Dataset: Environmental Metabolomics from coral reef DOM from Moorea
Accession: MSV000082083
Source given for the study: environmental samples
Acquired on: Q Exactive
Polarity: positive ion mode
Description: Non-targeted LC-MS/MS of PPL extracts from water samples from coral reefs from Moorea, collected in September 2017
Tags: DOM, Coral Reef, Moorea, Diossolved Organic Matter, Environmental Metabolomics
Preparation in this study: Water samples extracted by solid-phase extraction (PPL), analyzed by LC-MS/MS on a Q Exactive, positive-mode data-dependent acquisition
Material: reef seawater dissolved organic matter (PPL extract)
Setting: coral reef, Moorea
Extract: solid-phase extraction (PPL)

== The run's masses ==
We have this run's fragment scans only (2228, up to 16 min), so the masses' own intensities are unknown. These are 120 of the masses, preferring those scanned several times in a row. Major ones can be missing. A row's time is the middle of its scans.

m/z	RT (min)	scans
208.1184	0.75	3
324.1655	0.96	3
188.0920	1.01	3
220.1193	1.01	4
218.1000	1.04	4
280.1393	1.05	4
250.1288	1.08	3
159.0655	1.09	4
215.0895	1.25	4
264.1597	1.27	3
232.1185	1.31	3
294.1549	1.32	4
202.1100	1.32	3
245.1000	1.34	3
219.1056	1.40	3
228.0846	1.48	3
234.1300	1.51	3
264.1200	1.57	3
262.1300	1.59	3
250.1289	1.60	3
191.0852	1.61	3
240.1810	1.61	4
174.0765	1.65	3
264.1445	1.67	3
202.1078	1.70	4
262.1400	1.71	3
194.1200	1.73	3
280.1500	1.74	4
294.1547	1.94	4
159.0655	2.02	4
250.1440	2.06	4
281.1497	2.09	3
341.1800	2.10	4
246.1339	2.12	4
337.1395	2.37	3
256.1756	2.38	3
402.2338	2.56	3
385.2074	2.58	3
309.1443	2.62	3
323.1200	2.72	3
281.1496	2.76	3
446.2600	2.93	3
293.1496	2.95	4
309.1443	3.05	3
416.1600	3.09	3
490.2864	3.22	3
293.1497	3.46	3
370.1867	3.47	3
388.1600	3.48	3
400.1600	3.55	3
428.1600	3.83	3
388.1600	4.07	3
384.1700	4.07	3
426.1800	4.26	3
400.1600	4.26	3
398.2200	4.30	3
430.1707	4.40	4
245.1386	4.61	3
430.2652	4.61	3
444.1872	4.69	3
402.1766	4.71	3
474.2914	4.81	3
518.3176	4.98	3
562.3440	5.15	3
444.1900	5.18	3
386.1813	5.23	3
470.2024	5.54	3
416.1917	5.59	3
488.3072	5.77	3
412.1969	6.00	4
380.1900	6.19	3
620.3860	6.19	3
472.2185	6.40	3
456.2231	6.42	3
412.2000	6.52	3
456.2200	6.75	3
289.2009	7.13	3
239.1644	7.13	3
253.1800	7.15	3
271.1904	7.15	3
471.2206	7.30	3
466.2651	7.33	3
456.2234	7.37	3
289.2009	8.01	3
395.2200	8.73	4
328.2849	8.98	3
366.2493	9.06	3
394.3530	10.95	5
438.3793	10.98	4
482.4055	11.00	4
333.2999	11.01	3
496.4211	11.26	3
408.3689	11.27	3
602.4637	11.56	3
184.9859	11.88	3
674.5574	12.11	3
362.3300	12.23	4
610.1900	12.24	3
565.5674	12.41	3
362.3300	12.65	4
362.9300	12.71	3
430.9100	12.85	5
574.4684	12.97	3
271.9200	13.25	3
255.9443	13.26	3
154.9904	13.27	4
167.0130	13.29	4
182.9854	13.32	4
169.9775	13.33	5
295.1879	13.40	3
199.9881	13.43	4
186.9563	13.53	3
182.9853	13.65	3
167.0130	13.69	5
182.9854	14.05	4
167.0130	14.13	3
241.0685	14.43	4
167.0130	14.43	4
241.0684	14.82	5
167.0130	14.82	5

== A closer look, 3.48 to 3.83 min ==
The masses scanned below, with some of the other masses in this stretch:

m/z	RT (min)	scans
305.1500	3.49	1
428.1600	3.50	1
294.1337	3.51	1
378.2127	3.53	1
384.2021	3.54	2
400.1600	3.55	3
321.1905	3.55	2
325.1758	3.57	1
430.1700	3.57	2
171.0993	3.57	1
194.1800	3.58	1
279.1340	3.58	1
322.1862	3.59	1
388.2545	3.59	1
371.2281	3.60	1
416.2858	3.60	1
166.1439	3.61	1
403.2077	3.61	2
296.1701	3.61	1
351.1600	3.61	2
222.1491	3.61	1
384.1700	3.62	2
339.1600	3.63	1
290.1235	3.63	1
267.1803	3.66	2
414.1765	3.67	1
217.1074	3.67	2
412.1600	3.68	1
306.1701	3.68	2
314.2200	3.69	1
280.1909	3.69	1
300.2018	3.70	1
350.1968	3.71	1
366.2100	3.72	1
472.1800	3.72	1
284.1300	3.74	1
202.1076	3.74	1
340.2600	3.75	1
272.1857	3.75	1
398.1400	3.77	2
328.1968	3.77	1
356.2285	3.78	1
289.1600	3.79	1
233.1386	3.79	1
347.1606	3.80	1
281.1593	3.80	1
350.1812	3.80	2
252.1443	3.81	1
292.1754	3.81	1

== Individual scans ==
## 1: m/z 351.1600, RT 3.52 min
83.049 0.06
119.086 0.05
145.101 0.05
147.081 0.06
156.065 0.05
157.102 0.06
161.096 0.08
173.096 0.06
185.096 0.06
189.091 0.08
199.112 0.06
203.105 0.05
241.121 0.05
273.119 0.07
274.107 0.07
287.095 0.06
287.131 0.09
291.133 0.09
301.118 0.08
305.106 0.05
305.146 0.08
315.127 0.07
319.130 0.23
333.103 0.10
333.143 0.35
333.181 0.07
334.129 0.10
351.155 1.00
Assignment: Low-mass fragments fit 157.102 C12H13+, 156.065 C7H10NO3+, 145.101 C11H13+, 119.086 C9H11+, 83.049 C5H7O+.

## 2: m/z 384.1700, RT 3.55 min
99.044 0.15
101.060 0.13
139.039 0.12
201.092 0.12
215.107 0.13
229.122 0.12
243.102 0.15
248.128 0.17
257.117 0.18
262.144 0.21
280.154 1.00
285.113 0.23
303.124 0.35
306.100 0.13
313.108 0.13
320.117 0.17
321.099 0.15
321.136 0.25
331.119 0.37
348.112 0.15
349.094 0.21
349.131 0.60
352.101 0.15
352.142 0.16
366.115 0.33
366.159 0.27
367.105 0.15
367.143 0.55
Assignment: Likely calcium adduct ion: CaC17H30NO6+.

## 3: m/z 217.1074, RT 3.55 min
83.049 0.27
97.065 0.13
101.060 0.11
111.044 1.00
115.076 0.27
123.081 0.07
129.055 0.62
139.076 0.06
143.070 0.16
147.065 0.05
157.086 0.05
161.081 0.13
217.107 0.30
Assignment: Ion formula C10H17O5+; adduct and structure open.
Annotated peaks: 217.107 = C10H17O5+ (precursor); 161.081 = C7H13O4+ loss of C3H4O; 157.086 = C8H13O3+ loss of C2H4O2; 147.065 = C6H11O4+ loss of C4H6O; 143.070 = C7H11O3+ loss of C3H6O2; 139.076 = C8H11O2+ loss of C2H6O3; 129.055 = C6H9O3+ loss of C4H8O2; 123.081 = C8H11O+ loss of C2H6O4; 115.076 = C6H11O2+ loss of C4H6O3; 111.044 = C6H7O2+ loss of C4H10O3; 101.060 = C5H9O2+ loss of C5H8O3; 97.065 = C6H9O+ loss of C4H8O4; 83.049 = C5H7O+ loss of C5H10O4

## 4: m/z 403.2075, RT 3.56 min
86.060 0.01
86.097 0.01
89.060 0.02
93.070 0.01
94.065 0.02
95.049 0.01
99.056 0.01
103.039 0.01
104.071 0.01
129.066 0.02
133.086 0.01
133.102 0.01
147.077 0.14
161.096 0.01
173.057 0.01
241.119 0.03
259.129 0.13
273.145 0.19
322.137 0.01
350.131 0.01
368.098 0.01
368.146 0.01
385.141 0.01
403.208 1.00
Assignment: Best ion formula, uncertain: C18H31N2O8+. Another ion of the same compound would help confirm this.
Annotated peaks: 403.208 = C18H31N2O8+ (precursor); 273.145 = C12H21N2O5+ loss of C6H10O3; 259.129 = C11H19N2O5+ loss of C7H12O3; 241.119 = C11H17N2O4+ loss of C7H14O4; 173.057 = C6H9N2O4+; 161.096 = C11H13O+; 147.077 = C5H11N2O3+; 133.102 = C10H13+; 133.086 = C6H13O3+; 129.066 = C5H9N2O2+; 104.071 = C4H10NO2+; 103.039 = C4H7O3+; 99.056 = C4H7N2O+; 95.049 = C6H7O+; 94.065 = C6H8N+; 93.070 = C7H9+; 89.060 = C4H9O2+; 86.097 = C5H12N+; 86.060 = C4H8NO+

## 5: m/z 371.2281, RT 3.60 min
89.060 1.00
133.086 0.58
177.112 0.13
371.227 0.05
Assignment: C16H34O9, seen as [M+H]+; assigned to Octaethylene glycol, OCCOCCOCCOCCOCCOCCOCCOCCO. Class: Organooxygen compounds.
Annotated peaks: 371.227 = C16H35O9+ (precursor); 177.112 = C8H17O4+ (piece *CCOCCOCCOCCO); 133.086 = C6H13O3+ (piece *CCOCCOCCO); 89.060 = C4H9O2+ (piece *CCOCCO)
Structure candidates for C16H34O9 [M+H]+, most likely first: Octaethylene glycol, OCCOCCOCCOCCOCCOCCOCCOCCO, p=92%; none of these, p=8%

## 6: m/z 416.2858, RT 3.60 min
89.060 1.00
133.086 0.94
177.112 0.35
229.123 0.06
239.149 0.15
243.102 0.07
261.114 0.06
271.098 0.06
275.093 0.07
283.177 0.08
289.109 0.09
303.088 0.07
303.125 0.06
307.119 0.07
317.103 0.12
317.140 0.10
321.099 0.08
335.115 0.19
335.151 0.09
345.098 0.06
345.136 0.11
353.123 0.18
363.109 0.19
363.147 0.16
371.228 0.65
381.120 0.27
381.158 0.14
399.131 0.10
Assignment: Ion C18H42NO9+, likely [M+NH4]+ of C18H38O9; structure open. Class: Organooxygen compounds.
Annotated peaks: 371.228 = C16H35O9+ loss of C2H7N; 239.149 = C10H23O6+ loss of C8H19NO3; 177.112 = C8H17O4+; 133.086 = C6H13O3+; 89.060 = C4H9O2+

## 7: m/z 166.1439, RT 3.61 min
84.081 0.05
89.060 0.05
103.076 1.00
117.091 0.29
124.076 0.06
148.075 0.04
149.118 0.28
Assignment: Ion C7H20NO3+, likely [M+NH4]+ of C7H16O3; structure open.
Annotated peaks: 149.118 = C7H17O3+ loss of NH3; 117.091 = C6H13O2+; 103.076 = C5H11O2+; 89.060 = C4H9O2+
Structure candidates for C7H16O3 [M+NH4]+, most likely first: 1-ethoxy-2-(2-methoxyethoxy)ethane, CCOCCOCCOC, p=7%; 1-ethoxy-2,3-dimethoxypropane, CCOCC(COC)OC, p=3%; none of these, p=90%

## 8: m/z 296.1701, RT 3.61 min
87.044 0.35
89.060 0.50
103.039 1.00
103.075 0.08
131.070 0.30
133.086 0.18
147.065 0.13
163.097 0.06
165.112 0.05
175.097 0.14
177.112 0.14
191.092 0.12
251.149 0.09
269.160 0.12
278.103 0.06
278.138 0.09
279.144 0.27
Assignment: Tentatively 1,4,7,10,13,16-hexaoxacyclooctadecan-2-one, O=C1COCCOCCOCCOCCOCCO1 (C12H22O7, [M+NH4]+).
Annotated peaks: 279.144 = C12H23O7+ loss of NH3; 269.160 = C11H25O7+ loss of HCN; 251.149 = C11H23O6+ loss of CH3NO; 191.092 = C8H15O5+ loss of C4H11NO2; 177.112 = C8H17O4+ loss of C4H9NO3; 175.097 = C8H15O4+ loss of C4H11NO3; 165.112 = C7H17O4+ loss of C5H9NO3; 163.097 = C7H15O4+ loss of C5H11NO3; 147.065 = C6H11O4+ loss of C6H15NO3; 133.086 = C6H13O3+ loss of C6H13NO4; 131.070 = C6H11O3+ loss of C6H15NO4; 103.075 = C5H11O2+ loss of C7H15NO5; 103.039 = C4H7O3+ loss of C8H19NO4; 89.060 = C4H9O2+; 87.044 = C4H7O2+
Structure candidates for C12H22O7 [M+NH4]+, most likely first: 1,4,7,10,13,16-hexaoxacyclooctadecan-2-one, O=C1COCCOCCOCCOCCOCCO1, p=66%; none of these, p=34%

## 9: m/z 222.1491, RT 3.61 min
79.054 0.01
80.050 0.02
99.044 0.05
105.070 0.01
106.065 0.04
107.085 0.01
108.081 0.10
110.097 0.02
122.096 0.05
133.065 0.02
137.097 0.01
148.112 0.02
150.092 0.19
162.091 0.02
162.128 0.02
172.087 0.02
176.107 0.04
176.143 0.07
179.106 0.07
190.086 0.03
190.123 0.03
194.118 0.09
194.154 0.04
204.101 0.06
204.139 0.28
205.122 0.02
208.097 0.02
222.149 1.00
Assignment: Ion formula C13H20NO2+; adduct and structure open.
Annotated peaks: 222.149 = C13H20NO2+ (precursor); 205.122 = C13H17O2+ loss of NH3; 204.139 = C13H18NO+ loss of H2O; 194.154 = C12H20NO+ loss of CO; 194.118 = C11H16NO2+ loss of C2H4; 190.123 = C12H16NO+ loss of CH4O; 179.106 = C11H15O2+ loss of C2H5N; 176.143 = C12H18N+ loss of CH2O2; 176.107 = C11H14NO+ loss of C2H6O; 162.128 = C11H16N+ loss of C2H4O2; 162.091 = C10H12NO+ loss of C3H8O; 150.092 = C9H12NO+ loss of C4H8O; 148.112 = C10H14N+ loss of C3H6O2; 137.097 = C9H13O+ loss of C4H7NO; 133.065 = C9H9O+ loss of C4H11NO; 122.096 = C8H12N+ loss of C5H8O2; 110.097 = C7H12N+ loss of C6H8O2; 108.081 = C7H10N+ loss of C6H10O2; 107.085 = C8H11+ loss of C5H9NO2; 106.065 = C7H8N+ loss of C6H12O2; 105.070 = C8H9+ loss of C5H11NO2; 99.044 = C5H7O2+ loss of C8H13N; 80.050 = C5H6N+ loss of C8H14O2; 79.054 = C6H7+ loss of C7H13NO2

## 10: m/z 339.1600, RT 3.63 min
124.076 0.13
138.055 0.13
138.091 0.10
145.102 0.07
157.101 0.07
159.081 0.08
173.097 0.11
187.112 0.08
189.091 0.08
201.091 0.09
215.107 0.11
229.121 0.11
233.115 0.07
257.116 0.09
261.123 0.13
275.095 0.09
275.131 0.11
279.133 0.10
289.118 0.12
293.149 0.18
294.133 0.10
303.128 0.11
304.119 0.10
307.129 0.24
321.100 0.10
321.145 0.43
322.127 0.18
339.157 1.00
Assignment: Likely calcium adduct ion: CaC15H27N2O4+.

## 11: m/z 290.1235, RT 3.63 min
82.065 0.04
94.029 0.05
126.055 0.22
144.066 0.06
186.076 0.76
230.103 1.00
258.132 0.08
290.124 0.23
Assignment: Ion formula C12H20NO7+; adduct and structure open.
Annotated peaks: 290.124 = C12H20NO7+ (precursor); 230.103 = C10H16NO5+ loss of C2H4O2; 186.076 = C8H12NO4+ loss of C4H8O3; 144.066 = C6H10NO3+ loss of C6H10O4; 126.055 = C6H8NO2+ loss of C6H12O5; 94.029 = C5H4NO+ loss of C7H16O6; 82.065 = C5H8N+

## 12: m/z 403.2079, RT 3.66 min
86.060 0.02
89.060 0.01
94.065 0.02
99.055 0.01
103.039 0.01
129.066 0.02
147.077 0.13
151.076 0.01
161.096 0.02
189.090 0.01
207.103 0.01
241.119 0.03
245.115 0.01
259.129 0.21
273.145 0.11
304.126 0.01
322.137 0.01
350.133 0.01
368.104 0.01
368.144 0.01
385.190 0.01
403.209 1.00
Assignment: Best ion formula, uncertain: C18H31N2O8+. Another ion of the same compound would help confirm this.
Annotated peaks: 403.209 = C18H31N2O8+ (precursor); 273.145 = C12H21N2O5+ loss of C6H10O3; 259.129 = C11H19N2O5+ loss of C7H12O3; 241.119 = C11H17N2O4+ loss of C7H14O4; 207.103 = C12H15O3+ loss of C6H16N2O5; 189.090 = C12H13O2+; 161.096 = C11H13O+; 151.076 = C9H11O2+; 147.077 = C5H11N2O3+; 129.066 = C5H9N2O2+; 103.039 = C4H7O3+; 99.055 = C4H7N2O+; 94.065 = C6H8N+; 89.060 = C4H9O2+; 86.060 = C4H8NO+

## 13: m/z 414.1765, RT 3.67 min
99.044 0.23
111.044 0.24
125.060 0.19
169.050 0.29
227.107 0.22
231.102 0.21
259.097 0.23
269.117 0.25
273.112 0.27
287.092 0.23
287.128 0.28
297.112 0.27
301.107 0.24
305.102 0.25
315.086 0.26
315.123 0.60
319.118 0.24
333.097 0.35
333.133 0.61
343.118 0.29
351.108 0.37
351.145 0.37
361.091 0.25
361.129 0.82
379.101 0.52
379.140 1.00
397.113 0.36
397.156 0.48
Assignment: Ion C19H28NO9+, likely [M+NH4]+ of C19H24O9; structure open.
Annotated peaks: 379.140 = C19H23O8+ loss of H2O + NH3; 361.129 = C19H21O7+ loss of 2 H2O + NH3; 351.145 = C18H23O7+ loss of CH5NO2; 351.108 = C17H19O8+; 343.118 = C19H19O6+; 333.133 = C18H21O6+; 333.097 = C17H17O7+; 319.118 = C17H19O6+; 315.123 = C18H19O5+; 315.086 = C17H15O6+; 305.102 = C16H17O6+; 301.107 = C17H17O5+; 297.112 = C18H17O4+; 287.128 = C17H19O4+; 287.092 = C16H15O5+; 273.112 = C16H17O4+; 269.117 = C17H17O3+; 231.102 = C14H15O3+ loss of C5H13NO6; 227.107 = C15H15O2+; 169.050 = C8H9O4+; 125.060 = C7H9O2+; 111.044 = C6H7O2+; 99.044 = C5H7O2+

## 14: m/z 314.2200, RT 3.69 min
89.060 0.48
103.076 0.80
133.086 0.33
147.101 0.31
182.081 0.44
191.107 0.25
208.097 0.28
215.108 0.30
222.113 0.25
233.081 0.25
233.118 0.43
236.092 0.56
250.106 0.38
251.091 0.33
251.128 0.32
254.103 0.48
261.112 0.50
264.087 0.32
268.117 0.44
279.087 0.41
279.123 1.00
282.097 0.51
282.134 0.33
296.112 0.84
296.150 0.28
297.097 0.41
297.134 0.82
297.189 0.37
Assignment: Low-mass fragments fit 103.076 C5H11O2+, 89.060 C4H9O2+. Often a marker: 89.060 (polyethylene glycol unit); isomers are possible.

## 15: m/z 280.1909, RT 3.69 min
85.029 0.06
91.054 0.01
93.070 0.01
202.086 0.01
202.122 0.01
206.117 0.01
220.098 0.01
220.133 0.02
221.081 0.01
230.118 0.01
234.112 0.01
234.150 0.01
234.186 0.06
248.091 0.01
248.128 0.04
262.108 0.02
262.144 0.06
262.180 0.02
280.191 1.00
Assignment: Best ion formula, uncertain: C16H26NO3+.
Annotated peaks: 280.191 = C16H26NO3+ (precursor); 262.180 = C16H24NO2+ loss of H2O; 234.186 = C15H24NO+ loss of CH2O2; 220.133 = C13H18NO2+ loss of C3H8O; 206.117 = C12H16NO2+ loss of C4H10O; 202.122 = C13H16NO+; 93.070 = C7H9+ loss of C9H17NO3; 91.054 = C7H7+ loss of C9H19NO3; 85.029 = C4H5O2+ loss of C12H21NO

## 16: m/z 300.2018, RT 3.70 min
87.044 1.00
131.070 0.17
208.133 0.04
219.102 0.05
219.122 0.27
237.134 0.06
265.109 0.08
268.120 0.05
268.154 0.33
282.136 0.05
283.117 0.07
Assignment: Ion C12H30NO7+, likely [M+NH4]+ of C12H26O7; structure open. A better scan would help confirm this.
Annotated peaks: 237.134 = C10H21O6+; 219.122 = C10H19O5+; 131.070 = C6H11O3+; 87.044 = C4H7O2+
Structure candidates for C12H26O7 [M+NH4]+, most likely first: COC(COCCOCCOCCOCCO)OC, p=22%; none of these, p=78%

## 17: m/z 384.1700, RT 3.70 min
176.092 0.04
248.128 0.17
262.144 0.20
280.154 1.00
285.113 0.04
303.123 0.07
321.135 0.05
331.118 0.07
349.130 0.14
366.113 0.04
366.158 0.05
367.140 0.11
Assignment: Likely calcium adduct ion: CaC17H30NO6+.

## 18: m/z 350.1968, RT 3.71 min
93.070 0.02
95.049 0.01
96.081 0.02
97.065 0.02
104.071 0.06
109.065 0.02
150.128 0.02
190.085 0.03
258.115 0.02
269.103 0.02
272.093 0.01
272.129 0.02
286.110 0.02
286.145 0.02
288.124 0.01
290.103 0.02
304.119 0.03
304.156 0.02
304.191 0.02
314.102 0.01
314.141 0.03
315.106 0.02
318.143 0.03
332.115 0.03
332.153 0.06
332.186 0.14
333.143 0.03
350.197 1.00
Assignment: Best ion formula, uncertain: C19H28NO5+. A better scan would help confirm this.

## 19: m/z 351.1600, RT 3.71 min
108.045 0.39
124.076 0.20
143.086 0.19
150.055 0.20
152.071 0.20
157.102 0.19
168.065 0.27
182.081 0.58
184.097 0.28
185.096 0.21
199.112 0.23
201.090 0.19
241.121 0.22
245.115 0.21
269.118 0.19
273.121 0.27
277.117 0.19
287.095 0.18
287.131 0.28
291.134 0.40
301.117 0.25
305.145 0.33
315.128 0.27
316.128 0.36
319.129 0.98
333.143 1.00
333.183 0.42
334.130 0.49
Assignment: Low-mass fragments fit 157.102 C12H13+, 152.071 C8H10NO2+, 143.086 C11H11+, 124.076 C7H10NO+, 108.045 C6H6NO+.

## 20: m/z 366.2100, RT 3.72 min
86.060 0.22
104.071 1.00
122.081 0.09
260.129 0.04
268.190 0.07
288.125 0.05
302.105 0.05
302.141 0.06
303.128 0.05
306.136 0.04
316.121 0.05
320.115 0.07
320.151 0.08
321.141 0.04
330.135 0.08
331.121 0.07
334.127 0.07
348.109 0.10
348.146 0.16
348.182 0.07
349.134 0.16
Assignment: Low-mass fragments fit 122.081 C4H12NO3+, 104.071 C4H10NO2+, 86.060 C4H8NO+. Tentative formulas, best first: C20H32NO3S+ 0.08.

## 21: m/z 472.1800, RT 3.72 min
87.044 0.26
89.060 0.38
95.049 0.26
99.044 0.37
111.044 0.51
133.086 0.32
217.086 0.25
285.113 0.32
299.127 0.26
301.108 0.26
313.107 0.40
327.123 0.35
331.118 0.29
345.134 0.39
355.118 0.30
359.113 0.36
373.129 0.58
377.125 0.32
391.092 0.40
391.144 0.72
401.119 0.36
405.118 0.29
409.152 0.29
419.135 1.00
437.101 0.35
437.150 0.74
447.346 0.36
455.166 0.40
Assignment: Ion C21H30NO11+, likely [M+NH4]+ of C21H26O11; structure open.
Annotated peaks: 419.135 = C21H23O9+ loss of 2 H2O + NH3; 405.118 = C20H21O9+; 377.125 = C19H21O8+; 373.129 = C20H21O7+; 359.113 = C19H19O7+; 355.118 = C20H19O6+; 345.134 = C19H21O6+; 331.118 = C18H19O6+; 327.123 = C19H19O5+; 313.107 = C18H17O5+; 299.127 = C18H19O4+; 217.086 = C13H13O3+; 133.086 = C6H13O3+; 111.044 = C6H7O2+; 99.044 = C5H7O2+; 95.049 = C6H7O+; 89.060 = C4H9O2+; 87.044 = C4H7O2+

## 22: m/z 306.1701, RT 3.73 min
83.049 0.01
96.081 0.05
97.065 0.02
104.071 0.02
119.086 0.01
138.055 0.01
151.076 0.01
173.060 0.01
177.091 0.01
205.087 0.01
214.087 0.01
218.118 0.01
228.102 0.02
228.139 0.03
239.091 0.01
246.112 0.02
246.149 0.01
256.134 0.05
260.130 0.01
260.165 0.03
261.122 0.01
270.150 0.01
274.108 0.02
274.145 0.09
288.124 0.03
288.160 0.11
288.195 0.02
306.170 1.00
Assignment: Ion C17H24NO4+, likely [M+H]+ of C17H23NO4; structure open.
Annotated peaks: 306.170 = C17H24NO4+ (precursor); 288.160 = C17H22NO3+ loss of H2O; 274.145 = C16H20NO3+ loss of CH4O; 270.150 = C17H20NO2+ loss of 2 H2O; 260.165 = C16H22NO2+ loss of CH2O2; 256.134 = C16H18NO2+; 246.149 = C15H20NO2+ loss of C2H4O2; 228.139 = C15H18NO+ loss of C2H6O3; 228.102 = C14H14NO2+; 218.118 = C13H16NO2+ loss of C4H8O2; 205.087 = C12H13O3+ loss of C5H11NO; 177.091 = C11H13O2+ loss of C6H11NO2; 173.060 = C11H9O2+ loss of C6H15NO2; 151.076 = C9H11O2+ loss of C8H13NO2; 138.055 = C7H8NO2+ loss of C10H16O2; 119.086 = C9H11+ loss of C8H13NO4; 104.071 = C4H10NO2+; 97.065 = C6H9O+; 96.081 = C6H10N+; 83.049 = C5H7O+

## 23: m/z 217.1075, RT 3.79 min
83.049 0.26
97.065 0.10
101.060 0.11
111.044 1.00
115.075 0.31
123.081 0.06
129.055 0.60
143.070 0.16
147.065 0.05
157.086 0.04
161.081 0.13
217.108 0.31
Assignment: Ion formula C10H17O5+; adduct and structure open.
Annotated peaks: 217.108 = C10H17O5+ (precursor); 161.081 = C7H13O4+ loss of C3H4O; 157.086 = C8H13O3+ loss of C2H4O2; 147.065 = C6H11O4+ loss of C4H6O; 143.070 = C7H11O3+ loss of C3H6O2; 129.055 = C6H9O3+ loss of C4H8O2; 123.081 = C8H11O+ loss of C2H6O4; 115.075 = C6H11O2+ loss of C4H6O3; 111.044 = C6H7O2+ loss of C4H10O3; 101.060 = C5H9O2+ loss of C5H8O3; 97.065 = C6H9O+ loss of C4H8O4; 83.049 = C5H7O+ loss of C5H10O4

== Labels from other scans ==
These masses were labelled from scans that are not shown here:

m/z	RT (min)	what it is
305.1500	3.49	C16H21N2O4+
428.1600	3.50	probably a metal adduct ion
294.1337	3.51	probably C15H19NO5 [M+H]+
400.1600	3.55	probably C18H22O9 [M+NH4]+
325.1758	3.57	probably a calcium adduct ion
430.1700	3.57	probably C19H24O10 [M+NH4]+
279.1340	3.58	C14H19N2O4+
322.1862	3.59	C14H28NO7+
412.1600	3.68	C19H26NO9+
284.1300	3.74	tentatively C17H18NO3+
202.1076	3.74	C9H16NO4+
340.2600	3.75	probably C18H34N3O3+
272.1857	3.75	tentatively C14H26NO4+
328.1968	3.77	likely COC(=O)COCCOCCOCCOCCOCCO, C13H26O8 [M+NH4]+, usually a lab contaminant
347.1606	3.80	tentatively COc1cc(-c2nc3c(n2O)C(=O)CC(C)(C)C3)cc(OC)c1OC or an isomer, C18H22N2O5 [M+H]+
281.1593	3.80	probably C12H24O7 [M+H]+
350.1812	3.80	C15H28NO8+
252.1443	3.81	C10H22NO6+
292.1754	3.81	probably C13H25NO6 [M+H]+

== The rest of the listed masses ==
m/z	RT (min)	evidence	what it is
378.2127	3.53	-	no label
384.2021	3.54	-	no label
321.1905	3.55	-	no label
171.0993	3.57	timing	probably [M+Na]+ of the molecule that gives 166.1439 (C7H16O3)
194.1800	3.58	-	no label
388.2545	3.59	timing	probably [M+NH4]+ of the molecule that gives 371.2281 (Octaethylene glycol), usually a lab contaminant
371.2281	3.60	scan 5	Octaethylene glycol, C16H34O9 [M+H]+, usually a lab contaminant
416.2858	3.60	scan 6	probably C18H38O9 [M+NH4]+, in a PEG-type series, so probably a contaminant
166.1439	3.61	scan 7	probably C7H16O3 [M+NH4]+
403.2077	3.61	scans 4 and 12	tentatively C18H31N2O8+
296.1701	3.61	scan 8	tentatively 1,4,7,10,13,16-hexaoxacyclooctadecan-2-one, C12H22O7 [M+NH4]+, usually a lab contaminant
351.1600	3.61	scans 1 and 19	no label
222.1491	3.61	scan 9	C13H20NO2+
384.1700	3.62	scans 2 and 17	probably a calcium adduct ion
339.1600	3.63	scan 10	probably a calcium adduct ion
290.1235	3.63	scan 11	C12H20NO7+
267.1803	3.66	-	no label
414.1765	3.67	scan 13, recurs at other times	probably C19H24O9 [M+NH4]+ (perhaps background, or a peak's tail)
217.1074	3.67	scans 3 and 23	C10H17O5+
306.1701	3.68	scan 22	probably C17H23NO4 [M+H]+
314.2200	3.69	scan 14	no label
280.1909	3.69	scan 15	tentatively C16H26NO3+
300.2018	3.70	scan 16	probably C12H26O7 [M+NH4]+
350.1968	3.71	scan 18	tentatively C19H28NO5+
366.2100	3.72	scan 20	no label
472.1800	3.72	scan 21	probably C21H26O11 [M+NH4]+
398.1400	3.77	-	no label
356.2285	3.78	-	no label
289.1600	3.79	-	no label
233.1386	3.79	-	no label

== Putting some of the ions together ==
- At 3.60 min, 2 masses probably come from one molecule, Octaethylene glycol (C16H34O9), usually a lab contaminant: 371.2281 [M+H]+ and 388.2545 [M+NH4]+.
- At 3.61 min, 2 masses probably come from one molecule, C7H16O3: 166.1439 [M+NH4]+ and 171.0993 [M+Na]+.